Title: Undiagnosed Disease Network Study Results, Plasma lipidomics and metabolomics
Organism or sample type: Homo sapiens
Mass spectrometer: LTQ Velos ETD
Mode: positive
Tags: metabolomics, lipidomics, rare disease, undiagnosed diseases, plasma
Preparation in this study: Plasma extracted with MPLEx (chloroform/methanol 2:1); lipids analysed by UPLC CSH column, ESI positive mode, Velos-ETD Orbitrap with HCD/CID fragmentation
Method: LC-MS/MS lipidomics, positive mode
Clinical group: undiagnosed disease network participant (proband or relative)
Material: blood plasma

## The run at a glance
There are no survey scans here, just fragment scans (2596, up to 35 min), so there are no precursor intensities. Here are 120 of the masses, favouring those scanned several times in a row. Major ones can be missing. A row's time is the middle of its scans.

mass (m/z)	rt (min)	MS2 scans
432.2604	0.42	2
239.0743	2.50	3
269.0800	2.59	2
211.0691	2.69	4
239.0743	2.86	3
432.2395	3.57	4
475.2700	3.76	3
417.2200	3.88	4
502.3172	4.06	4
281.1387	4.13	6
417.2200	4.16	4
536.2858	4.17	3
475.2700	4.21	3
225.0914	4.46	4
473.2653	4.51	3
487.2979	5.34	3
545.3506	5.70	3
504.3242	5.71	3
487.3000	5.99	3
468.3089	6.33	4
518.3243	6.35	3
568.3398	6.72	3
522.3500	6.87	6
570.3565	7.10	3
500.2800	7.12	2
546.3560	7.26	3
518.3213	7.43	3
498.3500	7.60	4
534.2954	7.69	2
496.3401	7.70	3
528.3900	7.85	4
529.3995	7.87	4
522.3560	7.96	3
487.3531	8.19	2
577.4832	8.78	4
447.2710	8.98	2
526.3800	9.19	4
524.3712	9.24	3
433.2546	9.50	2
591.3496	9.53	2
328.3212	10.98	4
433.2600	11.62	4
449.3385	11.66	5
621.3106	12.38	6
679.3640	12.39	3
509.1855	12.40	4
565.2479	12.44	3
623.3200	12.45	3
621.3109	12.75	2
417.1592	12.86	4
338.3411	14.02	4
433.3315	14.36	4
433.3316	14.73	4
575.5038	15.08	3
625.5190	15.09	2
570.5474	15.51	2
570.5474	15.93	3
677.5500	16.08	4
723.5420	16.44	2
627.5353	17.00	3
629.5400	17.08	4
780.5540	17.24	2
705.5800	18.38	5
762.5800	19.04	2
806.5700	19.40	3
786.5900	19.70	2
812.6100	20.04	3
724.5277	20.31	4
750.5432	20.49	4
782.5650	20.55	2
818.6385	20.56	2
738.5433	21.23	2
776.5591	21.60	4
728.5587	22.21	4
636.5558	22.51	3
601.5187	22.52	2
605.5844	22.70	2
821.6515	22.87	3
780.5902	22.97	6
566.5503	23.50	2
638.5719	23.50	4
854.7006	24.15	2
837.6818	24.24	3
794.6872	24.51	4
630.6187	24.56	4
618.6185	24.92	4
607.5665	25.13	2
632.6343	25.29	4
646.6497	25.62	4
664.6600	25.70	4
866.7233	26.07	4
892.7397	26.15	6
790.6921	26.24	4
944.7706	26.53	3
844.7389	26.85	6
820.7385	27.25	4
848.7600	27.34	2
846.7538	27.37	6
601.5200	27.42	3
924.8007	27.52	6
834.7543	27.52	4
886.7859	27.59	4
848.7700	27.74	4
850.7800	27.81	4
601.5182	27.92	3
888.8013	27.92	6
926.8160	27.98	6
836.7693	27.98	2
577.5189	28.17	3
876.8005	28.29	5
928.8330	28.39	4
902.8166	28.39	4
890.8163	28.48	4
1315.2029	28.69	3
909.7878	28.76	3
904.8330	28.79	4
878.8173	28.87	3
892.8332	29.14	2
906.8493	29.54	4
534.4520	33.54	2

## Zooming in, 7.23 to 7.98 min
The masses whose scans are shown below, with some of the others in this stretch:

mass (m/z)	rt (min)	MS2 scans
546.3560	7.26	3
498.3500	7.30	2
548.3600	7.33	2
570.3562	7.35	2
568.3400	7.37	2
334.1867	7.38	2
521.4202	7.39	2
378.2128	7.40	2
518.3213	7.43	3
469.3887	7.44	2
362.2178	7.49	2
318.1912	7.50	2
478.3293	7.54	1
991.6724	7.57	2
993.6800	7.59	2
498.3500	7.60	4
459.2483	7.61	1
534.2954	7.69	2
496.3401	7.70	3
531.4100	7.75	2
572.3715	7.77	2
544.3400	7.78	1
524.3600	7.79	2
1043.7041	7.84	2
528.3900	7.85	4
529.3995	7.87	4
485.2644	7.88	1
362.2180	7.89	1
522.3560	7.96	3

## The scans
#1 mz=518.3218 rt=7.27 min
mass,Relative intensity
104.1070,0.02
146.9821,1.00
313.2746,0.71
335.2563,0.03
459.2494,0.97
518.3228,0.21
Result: A weak lead: LPC 16:0, C24H50NO7P, [M+Na]+. Estimated probability 0.64.
Annotated peaks:
  146.9821 C2H5NaO4P+
  313.2746 C19H37O3+
  459.2494 C21H41NaO7P+ (loss of C3H9N)
  518.3228 precursor

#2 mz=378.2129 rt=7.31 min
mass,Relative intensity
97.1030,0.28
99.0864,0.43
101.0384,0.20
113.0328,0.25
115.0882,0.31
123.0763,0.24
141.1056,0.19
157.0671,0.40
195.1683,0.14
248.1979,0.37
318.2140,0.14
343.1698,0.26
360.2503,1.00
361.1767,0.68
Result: Small ions: 101.0384 C8H5+. No confident formula. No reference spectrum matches.

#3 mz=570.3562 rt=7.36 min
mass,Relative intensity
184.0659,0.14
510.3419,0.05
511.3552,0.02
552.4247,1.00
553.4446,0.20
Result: Ion formula C30H53NO7P+; adduct and structure open. This scan alone may not settle the call. Some main peaks are unassigned, so the spectrum may be mixed.

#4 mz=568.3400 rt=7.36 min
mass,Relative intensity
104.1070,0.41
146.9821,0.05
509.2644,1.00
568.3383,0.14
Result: C28H52NNaO7P+; most likely C28H52NO7P as [M+Na]+. No structure assigned. Estimated probability 0.93. Class: Glycerophospholipids.
Annotated peaks:
  104.1070 C5H14NO+
  146.9821 C2H5NaO4P+
  509.2644 C25H43NaO7P+ (loss of C3H9N)
  568.3383 precursor

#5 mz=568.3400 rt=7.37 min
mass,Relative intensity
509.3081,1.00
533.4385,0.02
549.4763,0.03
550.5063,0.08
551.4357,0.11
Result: Ion formula C28H52NNaO7P+; adduct and structure open. This scan alone may not settle the call. Some main peaks are unassigned, so the spectrum may be mixed.

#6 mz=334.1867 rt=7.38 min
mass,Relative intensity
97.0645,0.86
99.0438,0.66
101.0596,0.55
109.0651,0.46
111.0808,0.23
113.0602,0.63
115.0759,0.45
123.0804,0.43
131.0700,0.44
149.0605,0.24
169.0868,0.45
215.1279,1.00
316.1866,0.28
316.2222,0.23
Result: C15H28NO7+; most likely C15H24O7 as [M+NH4]+. No structure assigned. This scan alone may not settle the call. Estimated probability 0.74.
Annotated peaks:
  97.0645 C6H9O+
  99.0438 C5H7O2+
  101.0596 C5H9O2+
  109.0651 C7H9O+
  111.0808 C7H11O+
  113.0602 C6H9O2+
  115.0759 C6H11O2+
  123.0804 C8H11O+
  131.0700 C6H11O3+
  149.0605 C9H9O2+
  169.0868 C9H13O3+ (loss of C6H15NO4)
  215.1279 C11H19O4+ (loss of C4H9NO3)

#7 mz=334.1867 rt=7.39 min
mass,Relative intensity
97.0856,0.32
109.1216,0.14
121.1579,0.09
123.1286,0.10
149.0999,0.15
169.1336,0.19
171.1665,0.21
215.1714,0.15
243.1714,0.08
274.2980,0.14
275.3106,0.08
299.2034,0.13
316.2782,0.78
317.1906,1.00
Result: Best ion formula, uncertain: C15H28NO7+. This scan alone may not settle the call.

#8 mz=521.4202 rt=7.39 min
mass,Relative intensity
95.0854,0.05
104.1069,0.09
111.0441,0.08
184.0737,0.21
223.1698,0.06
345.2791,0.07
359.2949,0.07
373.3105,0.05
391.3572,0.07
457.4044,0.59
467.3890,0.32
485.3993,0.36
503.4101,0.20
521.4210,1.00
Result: The ion is best explained as C32H57O5+.
Annotated peaks:
  95.0854 C7H11+
  111.0441 C6H7O2+
  223.1698 C14H23O2+
  345.2791 C23H37O2+ (loss of C9H20O3)
  359.2949 C24H39O2+ (loss of C8H18O3)
  373.3105 C25H41O2+ (loss of C7H16O3)
  391.3572 C26H47O2+ (loss of C6H10O3)
  457.4044 C31H53O2+ (loss of CH2O2 + H2O)
  467.3890 C32H51O2+ (loss of 3 H2O)
  485.3993 C32H53O3+ (loss of 2 H2O)
  503.4101 C32H55O4+ (loss of H2O)
  521.4210 precursor

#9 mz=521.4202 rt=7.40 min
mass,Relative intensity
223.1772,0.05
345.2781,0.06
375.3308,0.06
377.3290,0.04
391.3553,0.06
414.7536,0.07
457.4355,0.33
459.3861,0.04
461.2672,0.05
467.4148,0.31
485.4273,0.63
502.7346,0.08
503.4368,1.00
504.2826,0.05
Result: Best ion formula, uncertain: C32H57O5+. This scan alone may not settle the call. Some main peaks are unassigned, so the spectrum may be mixed.

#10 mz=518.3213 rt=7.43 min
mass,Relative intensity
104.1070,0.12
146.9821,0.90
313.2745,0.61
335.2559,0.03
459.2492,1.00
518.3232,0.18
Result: A weak lead: LPC 16:0, C24H50NO7P, [M+Na]+. Estimated probability 0.64.
Annotated peaks:
  104.1070 C5H14NO+
  146.9821 C2H5NaO4P+
  313.2745 C19H37O3+
  459.2492 C21H41NaO7P+ (loss of C3H9N)
  518.3232 precursor

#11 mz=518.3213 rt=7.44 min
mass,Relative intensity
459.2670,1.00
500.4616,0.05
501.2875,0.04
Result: Ion formula C24H50NNaO7P+; adduct and structure open. This scan alone may not settle the call. Some main peaks are unassigned, so the spectrum may be mixed.

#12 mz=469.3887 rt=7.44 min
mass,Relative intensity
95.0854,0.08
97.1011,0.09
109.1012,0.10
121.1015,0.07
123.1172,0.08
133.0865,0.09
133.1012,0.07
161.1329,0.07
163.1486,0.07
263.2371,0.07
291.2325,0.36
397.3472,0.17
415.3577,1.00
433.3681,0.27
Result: C28H53O5+; most likely C28H52O5 as [M+H]+. No structure assigned. Estimated probability 0.71.
Annotated peaks:
  95.0854 C7H11+
  97.1011 C7H13+
  109.1012 C8H13+
  121.1015 C9H13+
  123.1172 C9H15+
  133.1012 C10H13+
  161.1329 C12H17+
  163.1486 C12H19+
  263.2371 C18H31O+
  397.3472 C28H45O+
  415.3577 C28H47O2+ (loss of 3 H2O)
  433.3681 C28H49O3+ (loss of 2 H2O)

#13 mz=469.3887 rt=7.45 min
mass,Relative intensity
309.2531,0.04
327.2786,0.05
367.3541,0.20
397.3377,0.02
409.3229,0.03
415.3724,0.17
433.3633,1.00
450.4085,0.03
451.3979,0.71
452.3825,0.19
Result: Best ion formula, uncertain: C28H53O5+. This scan alone may not settle the call.

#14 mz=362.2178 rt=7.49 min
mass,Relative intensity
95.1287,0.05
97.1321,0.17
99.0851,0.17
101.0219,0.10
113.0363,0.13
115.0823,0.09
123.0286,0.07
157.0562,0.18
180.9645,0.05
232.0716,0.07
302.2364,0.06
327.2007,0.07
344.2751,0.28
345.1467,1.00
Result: Ion formula C17H32NO7+; adduct and structure open. This scan alone may not settle the call.

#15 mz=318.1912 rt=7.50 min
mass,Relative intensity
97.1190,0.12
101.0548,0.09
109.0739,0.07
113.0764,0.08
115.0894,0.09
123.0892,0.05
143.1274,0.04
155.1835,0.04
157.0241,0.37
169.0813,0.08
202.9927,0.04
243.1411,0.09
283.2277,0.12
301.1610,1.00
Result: Ion formula C15H28NO6+; adduct and structure open. This scan alone may not settle the call.

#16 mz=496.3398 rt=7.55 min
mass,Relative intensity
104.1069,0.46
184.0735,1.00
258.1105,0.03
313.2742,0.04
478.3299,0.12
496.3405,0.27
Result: Lipid: LPC 16:0 (C24H50NO7P, [M+H]+).
Annotated peaks:
  104.1069 C5H14NO+
  184.0735 C5H15NO4P+
  478.3299 C24H49NO6P+ (loss of H2O)
  496.3405 precursor

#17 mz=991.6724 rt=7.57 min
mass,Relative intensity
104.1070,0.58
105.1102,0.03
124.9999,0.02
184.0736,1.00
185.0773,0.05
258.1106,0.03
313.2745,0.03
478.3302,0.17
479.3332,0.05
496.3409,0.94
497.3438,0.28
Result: Ion formula C48H101N2O14P2+; adduct and structure open. Estimated probability 0.98.
Annotated peaks:
  104.1070 C5H14NO+
  184.0736 C5H15NO4P+

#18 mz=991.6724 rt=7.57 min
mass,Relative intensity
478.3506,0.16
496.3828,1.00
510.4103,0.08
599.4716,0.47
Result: Ion formula C48H101N2O14P2+; adduct and structure open. This scan alone may not settle the call. Estimated probability 0.96.
Annotated peaks:
  510.4103 C37H52N+

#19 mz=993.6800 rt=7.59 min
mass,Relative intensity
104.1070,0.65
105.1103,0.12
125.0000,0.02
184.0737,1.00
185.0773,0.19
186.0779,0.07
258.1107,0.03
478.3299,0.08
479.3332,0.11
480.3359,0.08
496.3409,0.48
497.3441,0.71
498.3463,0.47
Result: Best ion formula, uncertain: C48H101N2O14P2+. The selected precursor is its M+2 isotope peak. Estimated probability 0.86.

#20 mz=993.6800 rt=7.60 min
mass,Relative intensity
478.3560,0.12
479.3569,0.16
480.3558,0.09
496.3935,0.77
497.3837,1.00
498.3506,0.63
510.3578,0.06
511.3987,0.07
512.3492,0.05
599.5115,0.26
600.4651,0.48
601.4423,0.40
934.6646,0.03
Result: Best ion formula, uncertain: C48H101N2O14P2+. The selected precursor is its M+2 isotope peak. Estimated probability 0.84.

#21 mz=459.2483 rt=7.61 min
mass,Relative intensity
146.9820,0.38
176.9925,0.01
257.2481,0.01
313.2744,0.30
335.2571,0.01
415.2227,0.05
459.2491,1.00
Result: Tentatively C=COP(=O)(O)OCC(O)COC(=O)CCCCCCCCCCCCCCC or a related isomer (C21H41O7P, [M+Na]+). Estimated probability 0.51. Class: Glycerophospholipids.
Annotated peaks:
  146.9820 C2H5NaO4P+
  313.2744 C19H37O3+ (loss of C2H4NaO4P)
  459.2491 precursor
Possible structures for C21H41O7P [M+Na]+ (probability):
  25% C=COP(=O)(O)OCC(O)COC(=O)CCCCCCCCCCCCCCC
  10% CCCCCCCCCCCCCCCC(=O)OCC(O)COP1(=O)OCCO1 (in silico)
  65% none of these

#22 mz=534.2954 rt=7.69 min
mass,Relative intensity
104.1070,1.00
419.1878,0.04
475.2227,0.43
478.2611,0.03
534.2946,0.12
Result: Elutes with scan 16, and the two masses fit one molecule, C24H50NO7P, as [M+H]+ there and [M+K]+ here. A weak lead: LPC 16:0, C24H50NO7P, [M+K]+. Estimated probability 0.51.
Annotated peaks:
  104.1070 C5H14NO+
  475.2227 C21H41KO7P+ (loss of C3H9N)
  534.2946 precursor

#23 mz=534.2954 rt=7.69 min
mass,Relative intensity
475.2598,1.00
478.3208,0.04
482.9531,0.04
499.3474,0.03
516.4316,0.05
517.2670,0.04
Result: Elutes with scan 16, and together they fit one molecule, C24H50NO7P, as [M+H]+ there and [M+K]+ here. Probably LPC 16:0, C24H50NO7P, as [M+K]+. This scan alone may not settle the call. Estimated probability 0.74.
Annotated peaks:
  475.2598 C22H45KO6P+ (loss of C2H5NO)

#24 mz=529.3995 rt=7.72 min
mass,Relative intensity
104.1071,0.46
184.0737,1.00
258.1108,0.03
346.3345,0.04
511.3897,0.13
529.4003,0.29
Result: Mass differences fit H2O to 511.3897. Small ions: 104.1071 C5H14NO+. Often a marker: 104.1071 (choline); isomers are possible. Candidate ion formulas, none certain: C25H58N2O7P+, score 0.09. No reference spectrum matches.

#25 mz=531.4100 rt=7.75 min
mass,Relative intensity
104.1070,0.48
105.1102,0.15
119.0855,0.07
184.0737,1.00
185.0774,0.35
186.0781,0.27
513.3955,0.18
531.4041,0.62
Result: Small ions: 119.0855 C9H11+, 104.1070 C5H14NO+. Often a marker: 104.1070 (choline); isomers are possible. No confident formula. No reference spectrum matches.

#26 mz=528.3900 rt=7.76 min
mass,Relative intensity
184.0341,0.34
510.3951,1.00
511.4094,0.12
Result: Best ion formula, uncertain: C29H54NO7+. This scan alone may not settle the call. Some main peaks are unassigned, so the spectrum may be mixed.

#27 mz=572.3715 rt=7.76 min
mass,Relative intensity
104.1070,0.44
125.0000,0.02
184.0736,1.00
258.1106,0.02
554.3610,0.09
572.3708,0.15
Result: Fragments are those of a lysophosphatidylcholine. Mass fits LPC 22:4, C30H54NO7P, as [M+H]+.
Annotated peaks:
  104.1070 C5H14NO+
  184.0736 C5H15NO4P+
  554.3610 C30H53NO6P+ (loss of H2O)
  572.3708 precursor

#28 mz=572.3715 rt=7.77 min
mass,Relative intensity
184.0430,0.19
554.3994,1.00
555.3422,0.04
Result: Ion formula C30H55NO7P+; adduct and structure open. This scan alone may not settle the call. Some main peaks are unassigned, so the spectrum may be mixed.

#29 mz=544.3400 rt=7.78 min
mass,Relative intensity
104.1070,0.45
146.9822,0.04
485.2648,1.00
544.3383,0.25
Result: Probably LPC 18:1, C26H52NO7P, as [M+Na]+. Another ion of the same compound would help confirm this. Estimated probability 0.83.
Annotated peaks:
  104.1070 C5H14NO+
  485.2648 C23H43NaO7P+ (loss of C3H9N)
  544.3383 precursor

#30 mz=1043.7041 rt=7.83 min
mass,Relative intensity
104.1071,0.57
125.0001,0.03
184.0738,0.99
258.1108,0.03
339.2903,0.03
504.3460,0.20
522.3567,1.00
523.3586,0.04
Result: Ion formula C52H105N2O14P2+; adduct and structure open. Estimated probability 0.99. Class: Glycerophospholipids.
Annotated peaks:
  104.1071 C5H14NO+
  184.0738 C5H15NO4P+

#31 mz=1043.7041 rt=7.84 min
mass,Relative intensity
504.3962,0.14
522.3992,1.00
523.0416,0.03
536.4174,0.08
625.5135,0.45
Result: Ion formula C52H105N2O14P2+; adduct and structure open. This scan alone may not settle the call. Some main peaks are unassigned, so the spectrum may be mixed.

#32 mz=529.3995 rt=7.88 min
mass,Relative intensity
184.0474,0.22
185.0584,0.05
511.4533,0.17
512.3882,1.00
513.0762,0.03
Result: Best ion formula, uncertain: C32H53N2O4+. This scan alone may not settle the call. Some main peaks are unassigned, so the spectrum may be mixed.

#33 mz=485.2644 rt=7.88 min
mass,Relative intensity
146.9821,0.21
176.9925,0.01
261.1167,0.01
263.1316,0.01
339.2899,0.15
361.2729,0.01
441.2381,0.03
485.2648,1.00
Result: C23H43NaO7P+; most likely C23H43O7P as [M+Na]+. No structure assigned. Estimated probability 0.95.
Annotated peaks:
  146.9821 C2H5NaO4P+
  339.2899 C21H39O3+ (loss of C2H4NaO4P)
  361.2729 C21H38NaO3+ (loss of C2H5O4P)
  485.2648 precursor
Possible structures for C23H43O7P [M+Na]+ (probability):
  17% CCCCCCCCC=CCCCCCCCC(=O)OCC(O)COP1(=O)OCCO1 (in silico)
  3% C=COP(=O)(O)OCC(O)COC(=O)CCCCCCCC=CCCCCCCCC (in silico)
  80% none of these

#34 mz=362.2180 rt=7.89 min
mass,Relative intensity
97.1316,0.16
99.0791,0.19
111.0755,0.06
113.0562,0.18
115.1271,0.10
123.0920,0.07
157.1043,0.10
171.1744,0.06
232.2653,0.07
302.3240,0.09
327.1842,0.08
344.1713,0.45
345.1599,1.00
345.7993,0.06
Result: Ion formula C17H32NO7+; adduct and structure open. This scan alone may not settle the call.

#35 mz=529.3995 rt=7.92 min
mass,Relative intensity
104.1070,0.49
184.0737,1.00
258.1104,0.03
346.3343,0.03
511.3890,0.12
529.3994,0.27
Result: Mass differences fit H2O to 511.3890. Candidate ion formulas, none certain: C32H53N2O4+, score 0.82; C25H58N2O7P+, score 0.16. The first would be C32H52N2O4 as [M+H]+. Under C32H53N2O4+: fragment formulas: 511.3890 C32H51N2O3+, 104.1070 C5H14NO+. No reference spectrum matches.

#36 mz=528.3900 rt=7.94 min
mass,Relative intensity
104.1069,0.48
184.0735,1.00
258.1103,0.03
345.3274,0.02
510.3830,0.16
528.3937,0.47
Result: Small ions: 104.1069 C5H14NO+. Often a marker: 104.1069 (choline); isomers are possible. No confident formula. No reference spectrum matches.

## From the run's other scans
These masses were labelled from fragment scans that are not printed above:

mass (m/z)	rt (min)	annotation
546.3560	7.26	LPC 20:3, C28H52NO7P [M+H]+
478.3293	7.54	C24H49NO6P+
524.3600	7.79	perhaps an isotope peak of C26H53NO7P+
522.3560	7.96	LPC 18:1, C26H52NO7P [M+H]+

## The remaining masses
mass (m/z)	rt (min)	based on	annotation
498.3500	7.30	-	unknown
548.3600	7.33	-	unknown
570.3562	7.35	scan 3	probably C30H53NO7P+ (the spectrum may be mixed)
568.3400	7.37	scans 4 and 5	probably C28H52NO7P [M+Na]+
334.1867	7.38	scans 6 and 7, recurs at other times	probably C15H24O7 [M+NH4]+ (perhaps background, or a peak's tail)
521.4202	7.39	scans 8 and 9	C32H57O5+
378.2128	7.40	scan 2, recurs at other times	unknown (perhaps background, or a peak's tail)
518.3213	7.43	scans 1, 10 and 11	tentatively LPC 16:0, C24H50NO7P [M+Na]+
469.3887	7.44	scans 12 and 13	probably C28H52O5 [M+H]+
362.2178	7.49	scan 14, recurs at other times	probably C17H32NO7+ (perhaps background, or a peak's tail)
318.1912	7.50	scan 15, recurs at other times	probably C15H28NO6+ (perhaps background, or a peak's tail)
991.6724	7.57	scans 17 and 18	C48H101N2O14P2+
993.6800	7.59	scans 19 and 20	perhaps an isotope peak of C48H101N2O14P2+
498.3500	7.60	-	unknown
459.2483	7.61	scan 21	tentatively C=COP(=O)(O)OCC(O)COC(=O)CCCCCCCCCCCCCCC or an isomer, C21H41O7P [M+Na]+
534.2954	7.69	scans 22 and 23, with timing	probably [M+K]+ of the molecule that gives 496.3401 (LPC 16:0)
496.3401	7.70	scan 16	LPC 16:0, C24H50NO7P [M+H]+
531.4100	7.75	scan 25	unknown
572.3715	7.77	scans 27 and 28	LPC 22:4, C30H54NO7P [M+H]+
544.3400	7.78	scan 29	likely LPC 18:1, C26H52NO7P [M+Na]+
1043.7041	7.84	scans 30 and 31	C52H105N2O14P2+
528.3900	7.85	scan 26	tentatively C29H54NO7+ (the spectrum may be mixed)
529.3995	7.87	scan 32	tentatively C32H53N2O4+ (the spectrum may be mixed)
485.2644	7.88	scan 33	probably C23H43O7P [M+Na]+
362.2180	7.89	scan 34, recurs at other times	probably C17H32NO7+ (perhaps background, or a peak's tail)

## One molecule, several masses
- At 7.70 min, 2 masses probably come from one molecule, LPC 16:0 (C24H50NO7P): 496.3401 [M+H]+ and 534.2954 [M+K]+.